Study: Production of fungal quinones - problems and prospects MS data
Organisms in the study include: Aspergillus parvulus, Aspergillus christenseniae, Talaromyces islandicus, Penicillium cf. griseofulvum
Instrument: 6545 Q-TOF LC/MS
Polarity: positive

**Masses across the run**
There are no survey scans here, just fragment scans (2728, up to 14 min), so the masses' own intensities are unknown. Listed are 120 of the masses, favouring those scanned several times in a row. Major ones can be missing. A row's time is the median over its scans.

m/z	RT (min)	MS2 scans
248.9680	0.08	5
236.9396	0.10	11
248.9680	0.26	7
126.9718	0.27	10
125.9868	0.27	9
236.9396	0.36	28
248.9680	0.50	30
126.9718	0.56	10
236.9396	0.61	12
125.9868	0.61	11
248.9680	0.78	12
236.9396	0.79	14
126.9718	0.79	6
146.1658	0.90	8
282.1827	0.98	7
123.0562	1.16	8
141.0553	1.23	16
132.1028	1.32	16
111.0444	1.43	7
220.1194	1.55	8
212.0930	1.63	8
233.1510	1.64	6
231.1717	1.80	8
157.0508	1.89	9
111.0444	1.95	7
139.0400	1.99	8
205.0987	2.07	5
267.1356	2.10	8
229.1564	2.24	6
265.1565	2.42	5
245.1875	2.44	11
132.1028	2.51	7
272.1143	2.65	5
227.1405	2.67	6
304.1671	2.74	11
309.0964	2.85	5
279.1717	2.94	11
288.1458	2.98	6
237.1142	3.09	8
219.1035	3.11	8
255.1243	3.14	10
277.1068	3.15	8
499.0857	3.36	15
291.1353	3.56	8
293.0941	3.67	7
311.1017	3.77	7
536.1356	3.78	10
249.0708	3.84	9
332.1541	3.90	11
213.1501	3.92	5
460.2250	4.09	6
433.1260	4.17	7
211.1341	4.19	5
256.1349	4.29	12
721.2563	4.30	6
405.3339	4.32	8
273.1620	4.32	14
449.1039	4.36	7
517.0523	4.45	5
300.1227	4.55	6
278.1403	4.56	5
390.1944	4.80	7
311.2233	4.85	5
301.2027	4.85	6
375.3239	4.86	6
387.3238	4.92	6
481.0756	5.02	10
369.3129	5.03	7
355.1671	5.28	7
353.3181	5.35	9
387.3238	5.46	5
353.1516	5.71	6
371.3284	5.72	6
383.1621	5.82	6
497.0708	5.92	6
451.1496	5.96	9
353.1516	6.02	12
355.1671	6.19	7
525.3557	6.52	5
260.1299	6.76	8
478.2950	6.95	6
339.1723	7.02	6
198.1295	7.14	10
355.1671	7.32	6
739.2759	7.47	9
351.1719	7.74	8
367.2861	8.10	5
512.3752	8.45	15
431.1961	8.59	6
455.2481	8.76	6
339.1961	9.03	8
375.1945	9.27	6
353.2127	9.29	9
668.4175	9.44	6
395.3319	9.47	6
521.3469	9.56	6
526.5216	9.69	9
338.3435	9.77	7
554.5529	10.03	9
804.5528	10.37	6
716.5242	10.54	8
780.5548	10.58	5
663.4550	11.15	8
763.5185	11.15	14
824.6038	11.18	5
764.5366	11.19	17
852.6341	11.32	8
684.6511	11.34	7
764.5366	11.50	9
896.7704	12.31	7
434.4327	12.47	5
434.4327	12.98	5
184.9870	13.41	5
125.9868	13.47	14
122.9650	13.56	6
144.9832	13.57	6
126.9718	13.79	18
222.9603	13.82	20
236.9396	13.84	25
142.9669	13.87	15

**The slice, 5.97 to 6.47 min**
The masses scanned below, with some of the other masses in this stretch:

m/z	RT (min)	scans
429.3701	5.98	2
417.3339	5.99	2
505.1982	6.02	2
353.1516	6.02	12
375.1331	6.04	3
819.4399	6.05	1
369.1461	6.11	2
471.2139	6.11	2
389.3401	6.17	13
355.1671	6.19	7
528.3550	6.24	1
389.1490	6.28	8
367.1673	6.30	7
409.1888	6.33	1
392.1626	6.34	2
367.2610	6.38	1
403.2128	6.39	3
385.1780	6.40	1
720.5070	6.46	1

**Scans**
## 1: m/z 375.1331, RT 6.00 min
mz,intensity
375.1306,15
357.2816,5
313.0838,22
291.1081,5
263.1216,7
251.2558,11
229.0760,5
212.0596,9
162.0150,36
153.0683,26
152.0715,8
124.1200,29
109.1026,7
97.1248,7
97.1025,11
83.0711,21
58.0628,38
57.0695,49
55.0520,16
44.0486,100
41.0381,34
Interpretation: Likely formula C20H20N2O4 ([M+Na]+, ion C20H20N2NaO4+). This ion alone may not settle the call. (p = 0.73).
Peaks:
375.1306 = precursor
313.0838 = C19H14NaO3+ (CH6N2O lost)
291.1081 = C16H16N2NaO2+ (C4H4O2 lost)
229.0760 = C16H9N2+
162.0150 = C6H5NNaO3+
57.0695 = C4H9+
44.0486 = C2H6N+
41.0381 = C3H5+

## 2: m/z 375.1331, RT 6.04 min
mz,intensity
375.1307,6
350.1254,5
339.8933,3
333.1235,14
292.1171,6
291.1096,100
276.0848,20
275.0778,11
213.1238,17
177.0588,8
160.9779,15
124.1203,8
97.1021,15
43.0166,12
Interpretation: Likely formula C20H20N2O4 ([M+Na]+, ion C20H20N2NaO4+). This ion alone may not settle the call. (p = 0.92).
Peaks:
375.1307 = precursor
333.1235 = C20H17N2O3+
291.1096 = C16H16N2NaO2+ (C4H4O2 lost)
276.0848 = C15H13N2NaO2+•
275.0778 = C15H12N2NaO2+

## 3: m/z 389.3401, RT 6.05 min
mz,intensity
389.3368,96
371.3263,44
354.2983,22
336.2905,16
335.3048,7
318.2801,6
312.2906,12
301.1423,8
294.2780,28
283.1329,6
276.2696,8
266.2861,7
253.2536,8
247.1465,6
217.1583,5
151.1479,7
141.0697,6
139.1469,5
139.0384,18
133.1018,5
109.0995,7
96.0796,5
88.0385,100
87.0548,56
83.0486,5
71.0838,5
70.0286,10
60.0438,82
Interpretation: The ion is C21H45N2O4+. (p = 0.92).
Peaks:
389.3368 = precursor
371.3263 = C21H43N2O3+ (H2O lost)
354.2983 = C21H40NO3+ (H2O + NH3 lost)
336.2905 = C21H38NO2+ (2 H2O + NH3 lost)
335.3048 = C21H39N2O+ (3 H2O lost)
318.2801 = C21H36NO+
312.2906 = C19H38NO2+ (C2H7NO2 lost)
294.2780 = C19H36NO+
151.1479 = C11H19+
141.0697 = C11H9+
139.1469 = C10H19+
139.0384 = C7H7O3+
133.1018 = C10H13+
96.0796 = C6H10N+
88.0385 = C3H6NO2+
87.0548 = C3H7N2O+
83.0486 = C5H7O+
70.0286 = C3H4NO+
60.0438 = C2H6NO+

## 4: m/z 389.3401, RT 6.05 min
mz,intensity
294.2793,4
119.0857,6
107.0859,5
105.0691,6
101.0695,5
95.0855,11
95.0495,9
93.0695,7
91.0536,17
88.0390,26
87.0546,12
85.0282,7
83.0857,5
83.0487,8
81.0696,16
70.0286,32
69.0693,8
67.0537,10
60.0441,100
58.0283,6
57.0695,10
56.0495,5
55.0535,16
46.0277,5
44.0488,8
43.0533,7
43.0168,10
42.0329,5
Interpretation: Likely formula C21H44N2O4 ([M+H]+, ion C21H45N2O4+). (p = 0.91).
Peaks:
294.2793 = C19H36NO+
119.0857 = C9H11+
107.0859 = C8H11+
105.0691 = C8H9+
95.0855 = C7H11+
95.0495 = C6H7O+
93.0695 = C7H9+
91.0536 = C7H7+
88.0390 = C3H6NO2+
87.0546 = C3H7N2O+
85.0282 = C4H5O2+
83.0857 = C6H11+
83.0487 = C5H7O+
81.0696 = C6H9+
70.0286 = C3H4NO+
69.0693 = C5H9+
67.0537 = C5H7+
60.0441 = C2H6NO+
58.0283 = C2H4NO+
57.0695 = C4H9+
56.0495 = C3H6N+
55.0535 = C4H7+
46.0277 = CH4NO+
44.0488 = C2H6N+
43.0533 = C3H7+
43.0168 = C2H3O+
42.0329 = C2H4N+

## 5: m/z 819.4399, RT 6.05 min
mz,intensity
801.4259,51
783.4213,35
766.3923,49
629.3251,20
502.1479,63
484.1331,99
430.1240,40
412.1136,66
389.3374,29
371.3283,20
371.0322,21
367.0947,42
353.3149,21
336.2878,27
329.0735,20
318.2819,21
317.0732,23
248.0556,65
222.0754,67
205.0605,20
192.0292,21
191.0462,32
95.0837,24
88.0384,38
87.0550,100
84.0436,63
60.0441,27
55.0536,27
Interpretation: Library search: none. No confident formula. Small ions: 88.0384 C3H6NO2+, 87.0550 C3H7N2O+, 84.0436 C4H6NO+, 60.0441 C2H6NO+, 55.0536 C4H7+. Possible markers: 84.0436 (glutamate or glutamine fragment).

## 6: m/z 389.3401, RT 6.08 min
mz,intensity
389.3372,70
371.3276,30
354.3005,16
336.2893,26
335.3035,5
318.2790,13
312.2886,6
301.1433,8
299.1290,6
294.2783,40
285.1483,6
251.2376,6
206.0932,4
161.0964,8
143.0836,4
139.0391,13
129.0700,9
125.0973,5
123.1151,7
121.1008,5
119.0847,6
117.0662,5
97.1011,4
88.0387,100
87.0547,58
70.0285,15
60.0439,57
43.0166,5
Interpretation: The ion is C21H45N2O4+. (p = 0.92).
Peaks:
389.3372 = precursor
371.3276 = C21H43N2O3+ (H2O lost)
354.3005 = C21H40NO3+ (H2O + NH3 lost)
336.2893 = C21H38NO2+ (2 H2O + NH3 lost)
335.3035 = C21H39N2O+ (3 H2O lost)
318.2790 = C21H36NO+
312.2886 = C19H38NO2+ (C2H7NO2 lost)
294.2783 = C19H36NO+
161.0964 = C11H13O+
139.0391 = C7H7O3+
129.0700 = C10H9+
121.1008 = C9H13+
119.0847 = C9H11+
117.0662 = C4H9N2O2+
97.1011 = C7H13+
88.0387 = C3H6NO2+
87.0547 = C3H7N2O+
70.0285 = C3H4NO+
60.0439 = C2H6NO+

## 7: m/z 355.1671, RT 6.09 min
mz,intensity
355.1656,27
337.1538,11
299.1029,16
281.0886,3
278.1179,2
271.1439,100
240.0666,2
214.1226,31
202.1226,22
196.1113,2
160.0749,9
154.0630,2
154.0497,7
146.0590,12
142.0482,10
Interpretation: Likely formula C20H22N2O4 ([M+H]+, ion C20H23N2O4+). (p = 0.97).
Peaks:
355.1656 = precursor
337.1538 = C20H21N2O3+ (H2O lost)
299.1029 = C16H15N2O4+ (C4H8 lost)
271.1439 = C16H19N2O2+ (C4H4O2 lost)
214.1226 = C14H16NO+
202.1226 = C13H16NO+
160.0749 = C10H10NO+
154.0497 = C7H8NO3+
146.0590 = C9H8NO+
Ranked candidates for C20H22N2O4 [M+H]+:
0.27 Asperorydine H, CNc1cccc2c1C(=O)C1C3C(O)=C(C(C)=O)C(=O)N3C(C)(C)C1C2
0.73 other

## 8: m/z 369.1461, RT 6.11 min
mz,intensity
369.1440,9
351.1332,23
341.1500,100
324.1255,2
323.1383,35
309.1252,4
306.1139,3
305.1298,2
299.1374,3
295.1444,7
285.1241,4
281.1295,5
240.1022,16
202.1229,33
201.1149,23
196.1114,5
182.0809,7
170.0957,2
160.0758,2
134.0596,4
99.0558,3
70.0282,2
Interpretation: Likely formula C20H20N2O5 ([M+H]+, ion C20H21N2O5+). (p = 0.93).
Peaks:
369.1440 = precursor
351.1332 = C20H19N2O4+ (H2O lost)
341.1500 = C19H21N2O4+ (CO lost)
323.1383 = C19H19N2O3+ (CH2O2 lost)
295.1444 = C18H19N2O2+ (C2H2O3 lost)
240.1022 = C15H14NO2+
202.1229 = C13H16NO+
201.1149 = C13H15NO+•
196.1114 = C14H14N+
182.0809 = C9H12NO3+
134.0596 = C8H8NO+

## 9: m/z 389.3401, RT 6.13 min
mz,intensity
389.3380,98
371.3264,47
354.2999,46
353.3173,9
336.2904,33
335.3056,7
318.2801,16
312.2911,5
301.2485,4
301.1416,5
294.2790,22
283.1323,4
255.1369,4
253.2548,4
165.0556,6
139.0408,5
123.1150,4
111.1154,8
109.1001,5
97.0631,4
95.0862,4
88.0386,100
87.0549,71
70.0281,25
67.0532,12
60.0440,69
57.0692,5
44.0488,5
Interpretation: Likely formula C21H44N2O4 ([M+H]+, ion C21H45N2O4+). (p = 0.82).
Peaks:
389.3380 = precursor
371.3264 = C21H43N2O3+ (H2O lost)
354.2999 = C21H40NO3+ (H2O + NH3 lost)
353.3173 = C21H41N2O2+ (2 H2O lost)
336.2904 = C21H38NO2+ (2 H2O + NH3 lost)
335.3056 = C21H39N2O+ (3 H2O lost)
318.2801 = C21H36NO+
294.2790 = C19H36NO+
109.1001 = C8H13+
95.0862 = C7H11+
88.0386 = C3H6NO2+
87.0549 = C3H7N2O+
70.0281 = C3H4NO+
67.0532 = C5H7+
60.0440 = C2H6NO+
57.0692 = C4H9+
44.0488 = C2H6N+

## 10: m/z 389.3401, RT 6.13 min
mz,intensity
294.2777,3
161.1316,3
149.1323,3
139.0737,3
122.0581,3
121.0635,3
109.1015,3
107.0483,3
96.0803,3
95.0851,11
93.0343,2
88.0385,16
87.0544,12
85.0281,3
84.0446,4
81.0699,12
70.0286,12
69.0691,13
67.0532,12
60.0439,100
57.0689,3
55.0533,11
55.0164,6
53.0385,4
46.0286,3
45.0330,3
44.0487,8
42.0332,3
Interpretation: Likely formula C21H44N2O4 ([M+H]+, ion C21H45N2O4+). (p = 0.91).
Peaks:
95.0851 = C7H11+
88.0385 = C3H6NO2+
87.0544 = C3H7N2O+
84.0446 = C4H6NO+
81.0699 = C6H9+
70.0286 = C3H4NO+
69.0691 = C5H9+
67.0532 = C5H7+
60.0439 = C2H6NO+
55.0533 = C4H7+
44.0487 = C2H6N+

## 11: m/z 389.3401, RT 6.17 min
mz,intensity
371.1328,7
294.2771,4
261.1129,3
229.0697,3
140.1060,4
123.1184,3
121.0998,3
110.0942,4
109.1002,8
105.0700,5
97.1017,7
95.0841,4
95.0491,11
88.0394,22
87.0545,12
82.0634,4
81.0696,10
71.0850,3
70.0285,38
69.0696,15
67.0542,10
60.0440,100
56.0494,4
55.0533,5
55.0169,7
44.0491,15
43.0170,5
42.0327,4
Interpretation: Likely formula C21H44N2O4 ([M+H]+, ion C21H45N2O4+). (p = 0.90).
Peaks:
109.1002 = C8H13+
105.0700 = C8H9+
97.1017 = C7H13+
95.0491 = C6H7O+
88.0394 = C3H6NO2+
87.0545 = C3H7N2O+
81.0696 = C6H9+
70.0285 = C3H4NO+
69.0696 = C5H9+
67.0542 = C5H7+
60.0440 = C2H6NO+
56.0494 = C3H6N+
55.0533 = C4H7+
55.0169 = C3H3O+
44.0491 = C2H6N+
43.0170 = C2H3O+

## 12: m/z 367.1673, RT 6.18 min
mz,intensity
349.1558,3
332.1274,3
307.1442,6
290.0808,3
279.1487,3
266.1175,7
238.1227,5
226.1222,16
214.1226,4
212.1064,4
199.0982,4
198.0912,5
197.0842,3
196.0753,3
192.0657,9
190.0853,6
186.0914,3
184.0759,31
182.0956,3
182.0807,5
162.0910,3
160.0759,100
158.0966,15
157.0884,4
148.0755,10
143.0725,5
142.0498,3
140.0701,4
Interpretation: Level 4: C21H23N2O4+.
Peaks:
307.1442 = C19H19N2O2+ (C2H4O2 lost)
266.1175 = C17H16NO2+
238.1227 = C16H16NO+
226.1222 = C15H16NO+
214.1226 = C14H16NO+
212.1064 = C14H14NO+
198.0912 = C13H12NO+
192.0657 = C10H10NO3+
190.0853 = C11H12NO2+
184.0759 = C12H10NO+
182.0807 = C9H12NO3+
160.0759 = C10H10NO+
158.0966 = C11H12N+
148.0755 = C9H10NO+
140.0701 = C7H10NO2+

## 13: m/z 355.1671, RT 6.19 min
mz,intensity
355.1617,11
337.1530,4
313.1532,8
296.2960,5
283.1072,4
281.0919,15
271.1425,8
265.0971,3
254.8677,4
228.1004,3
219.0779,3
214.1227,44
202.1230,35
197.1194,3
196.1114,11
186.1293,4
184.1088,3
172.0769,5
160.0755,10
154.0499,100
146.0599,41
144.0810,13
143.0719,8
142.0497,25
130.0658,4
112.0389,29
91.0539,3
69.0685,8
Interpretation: Likely formula C20H22N2O4 ([M+H]+, ion C20H23N2O4+). (p = 0.95).
Peaks:
355.1617 = precursor
337.1530 = C20H21N2O3+ (H2O lost)
313.1532 = C18H21N2O3+ (C2H2O lost)
281.0919 = C16H13N2O3+ (C4H10O lost)
271.1425 = C16H19N2O2+ (C4H4O2 lost)
214.1227 = C14H16NO+
202.1230 = C13H16NO+
196.1114 = C14H14N+
160.0755 = C10H10NO+
154.0499 = C7H8NO3+
146.0599 = C9H8NO+
144.0810 = C10H10N+
142.0497 = C6H8NO3+
112.0389 = C5H6NO2+

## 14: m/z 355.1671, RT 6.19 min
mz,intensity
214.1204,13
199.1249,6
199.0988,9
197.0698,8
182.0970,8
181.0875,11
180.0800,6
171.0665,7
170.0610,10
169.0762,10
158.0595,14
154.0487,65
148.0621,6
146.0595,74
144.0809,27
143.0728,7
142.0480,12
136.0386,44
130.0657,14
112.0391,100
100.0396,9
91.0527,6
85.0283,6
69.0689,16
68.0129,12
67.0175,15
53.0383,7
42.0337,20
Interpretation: Likely formula C20H22N2O4 ([M+H]+, ion C20H23N2O4+). (p = 0.90).
Peaks:
197.0698 = C12H9N2O+
181.0875 = C13H11N+•
180.0800 = C13H10N+
169.0762 = C11H9N2+
158.0595 = C10H8NO+
154.0487 = C7H8NO3+
146.0595 = C9H8NO+
144.0809 = C10H10N+
136.0386 = C7H6NO2+
130.0657 = C9H8N+
112.0391 = C5H6NO2+
100.0396 = C4H6NO2+
85.0283 = C4H5O2+
69.0689 = C5H9+
68.0129 = C3H2NO+
67.0175 = C4H3O+
53.0383 = C4H5+
42.0337 = C2H4N+

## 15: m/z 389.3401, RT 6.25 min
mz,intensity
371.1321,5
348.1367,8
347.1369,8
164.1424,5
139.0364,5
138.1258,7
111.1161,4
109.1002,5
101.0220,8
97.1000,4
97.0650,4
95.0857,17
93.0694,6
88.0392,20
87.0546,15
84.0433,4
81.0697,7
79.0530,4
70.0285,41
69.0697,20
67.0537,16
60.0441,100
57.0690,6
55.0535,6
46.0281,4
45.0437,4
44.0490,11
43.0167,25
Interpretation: Likely formula C21H44N2O4 ([M+H]+, ion C21H45N2O4+). (p = 0.91).
Peaks:
164.1424 = C11H18N+
109.1002 = C8H13+
95.0857 = C7H11+
93.0694 = C7H9+
88.0392 = C3H6NO2+
87.0546 = C3H7N2O+
81.0697 = C6H9+
79.0530 = C6H7+
70.0285 = C3H4NO+
69.0697 = C5H9+
67.0537 = C5H7+
60.0441 = C2H6NO+
57.0690 = C4H9+
55.0535 = C4H7+
46.0281 = CH4NO+
44.0490 = C2H6N+
43.0167 = C2H3O+

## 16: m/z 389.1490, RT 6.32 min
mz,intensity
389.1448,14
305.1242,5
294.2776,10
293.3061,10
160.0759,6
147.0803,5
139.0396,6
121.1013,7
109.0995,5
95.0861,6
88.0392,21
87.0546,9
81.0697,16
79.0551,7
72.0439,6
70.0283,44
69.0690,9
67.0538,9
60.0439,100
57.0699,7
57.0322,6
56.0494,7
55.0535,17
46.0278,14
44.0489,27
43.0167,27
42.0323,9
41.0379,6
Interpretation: Likely formula C21H22N2O4 ([M+Na]+, ion C21H22N2NaO4+). This ion alone may not settle the call. (p = 0.74).
Peaks:
389.1448 = precursor
305.1242 = C17H18N2NaO2+ (C4H4O2 lost)
160.0759 = C10H10NO+
147.0803 = C10H11O+
121.1013 = C9H13+
95.0861 = C7H11+
88.0392 = C3H6NO2+
87.0546 = C3H7N2O+
81.0697 = C6H9+
72.0439 = C3H6NO+
70.0283 = C3H4NO+
69.0690 = C5H9+
67.0538 = C5H7+
60.0439 = C2H6NO+
57.0699 = C4H9+
56.0494 = C3H6N+
55.0535 = C4H7+
46.0278 = CH4NO+
44.0489 = C2H6N+
41.0379 = C3H5+

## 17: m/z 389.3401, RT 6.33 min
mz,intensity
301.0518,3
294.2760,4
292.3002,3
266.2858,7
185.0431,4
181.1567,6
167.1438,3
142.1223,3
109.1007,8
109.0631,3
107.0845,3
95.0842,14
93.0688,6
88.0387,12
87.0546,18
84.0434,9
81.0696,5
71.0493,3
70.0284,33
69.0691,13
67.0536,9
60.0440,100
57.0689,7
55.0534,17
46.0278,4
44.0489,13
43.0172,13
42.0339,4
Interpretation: Likely formula C21H44N2O4 ([M+H]+, ion C21H45N2O4+). (p = 0.91).
Peaks:
109.1007 = C8H13+
93.0688 = C7H9+
88.0387 = C3H6NO2+
87.0546 = C3H7N2O+
84.0434 = C4H6NO+
81.0696 = C6H9+
70.0284 = C3H4NO+
69.0691 = C5H9+
67.0536 = C5H7+
60.0440 = C2H6NO+
57.0689 = C4H9+
55.0534 = C4H7+
44.0489 = C2H6N+
43.0172 = C2H3O+
42.0339 = C2H4N+

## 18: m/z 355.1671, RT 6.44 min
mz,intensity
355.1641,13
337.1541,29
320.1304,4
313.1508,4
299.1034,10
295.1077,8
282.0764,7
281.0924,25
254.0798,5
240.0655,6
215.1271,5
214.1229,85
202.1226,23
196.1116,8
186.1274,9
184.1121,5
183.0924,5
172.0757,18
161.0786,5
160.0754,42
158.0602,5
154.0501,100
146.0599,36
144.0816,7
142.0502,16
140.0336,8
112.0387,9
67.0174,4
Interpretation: The ion is C20H23N2O4+. (p = 1.00).
Peaks:
355.1641 = precursor
337.1541 = C20H21N2O3+ (H2O lost)
299.1034 = C16H15N2O4+ (C4H8 lost)
295.1077 = C17H15N2O3+ (C3H8O lost)
282.0764 = C16H12NO4+ (C4H11N lost)
281.0924 = C16H13N2O3+ (C4H10O lost)
254.0798 = C15H12NO3+
240.0655 = C14H10NO3+
214.1229 = C14H16NO+
202.1226 = C13H16NO+
196.1116 = C14H14N+
186.1274 = C13H16N+
184.1121 = C13H14N+
172.0757 = C11H10NO+
160.0754 = C10H10NO+
158.0602 = C10H8NO+
154.0501 = C7H8NO3+
146.0599 = C9H8NO+
142.0502 = C6H8NO3+
140.0336 = C6H6NO3+
112.0387 = C5H6NO2+
67.0174 = C4H3O+

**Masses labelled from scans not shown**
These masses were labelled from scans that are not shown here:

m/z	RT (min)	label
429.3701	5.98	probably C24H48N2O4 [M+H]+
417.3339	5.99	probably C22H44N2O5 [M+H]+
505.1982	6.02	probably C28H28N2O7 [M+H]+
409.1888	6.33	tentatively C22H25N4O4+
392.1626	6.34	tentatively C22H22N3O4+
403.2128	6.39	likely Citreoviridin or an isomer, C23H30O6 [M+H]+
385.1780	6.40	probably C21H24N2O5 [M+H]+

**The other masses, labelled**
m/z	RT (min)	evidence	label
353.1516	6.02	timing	probably [M+H]+ of the molecule that gives 375.1331 (C20H20N2O4)
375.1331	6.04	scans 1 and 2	probably C20H20N2O4 [M+Na]+
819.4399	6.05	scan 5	not assigned
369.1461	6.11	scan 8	probably C20H20N2O5 [M+H]+
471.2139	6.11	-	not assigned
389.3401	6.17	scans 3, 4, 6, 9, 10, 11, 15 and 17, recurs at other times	probably C21H44N2O4 [M+H]+ (perhaps background, or a peak's tail)
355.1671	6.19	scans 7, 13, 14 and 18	probably C20H22N2O4 [M+H]+
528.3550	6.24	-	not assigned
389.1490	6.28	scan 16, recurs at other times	probably C21H22N2O4 [M+Na]+ (perhaps background, or a peak's tail)
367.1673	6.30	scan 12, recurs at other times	C21H23N2O4+ (perhaps background, or a peak's tail)
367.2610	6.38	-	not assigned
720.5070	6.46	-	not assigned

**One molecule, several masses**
- At 6.04 min, 2 masses probably come from one molecule, C20H20N2O4: 375.1331 [M+Na]+ and 353.1516 [M+H]+.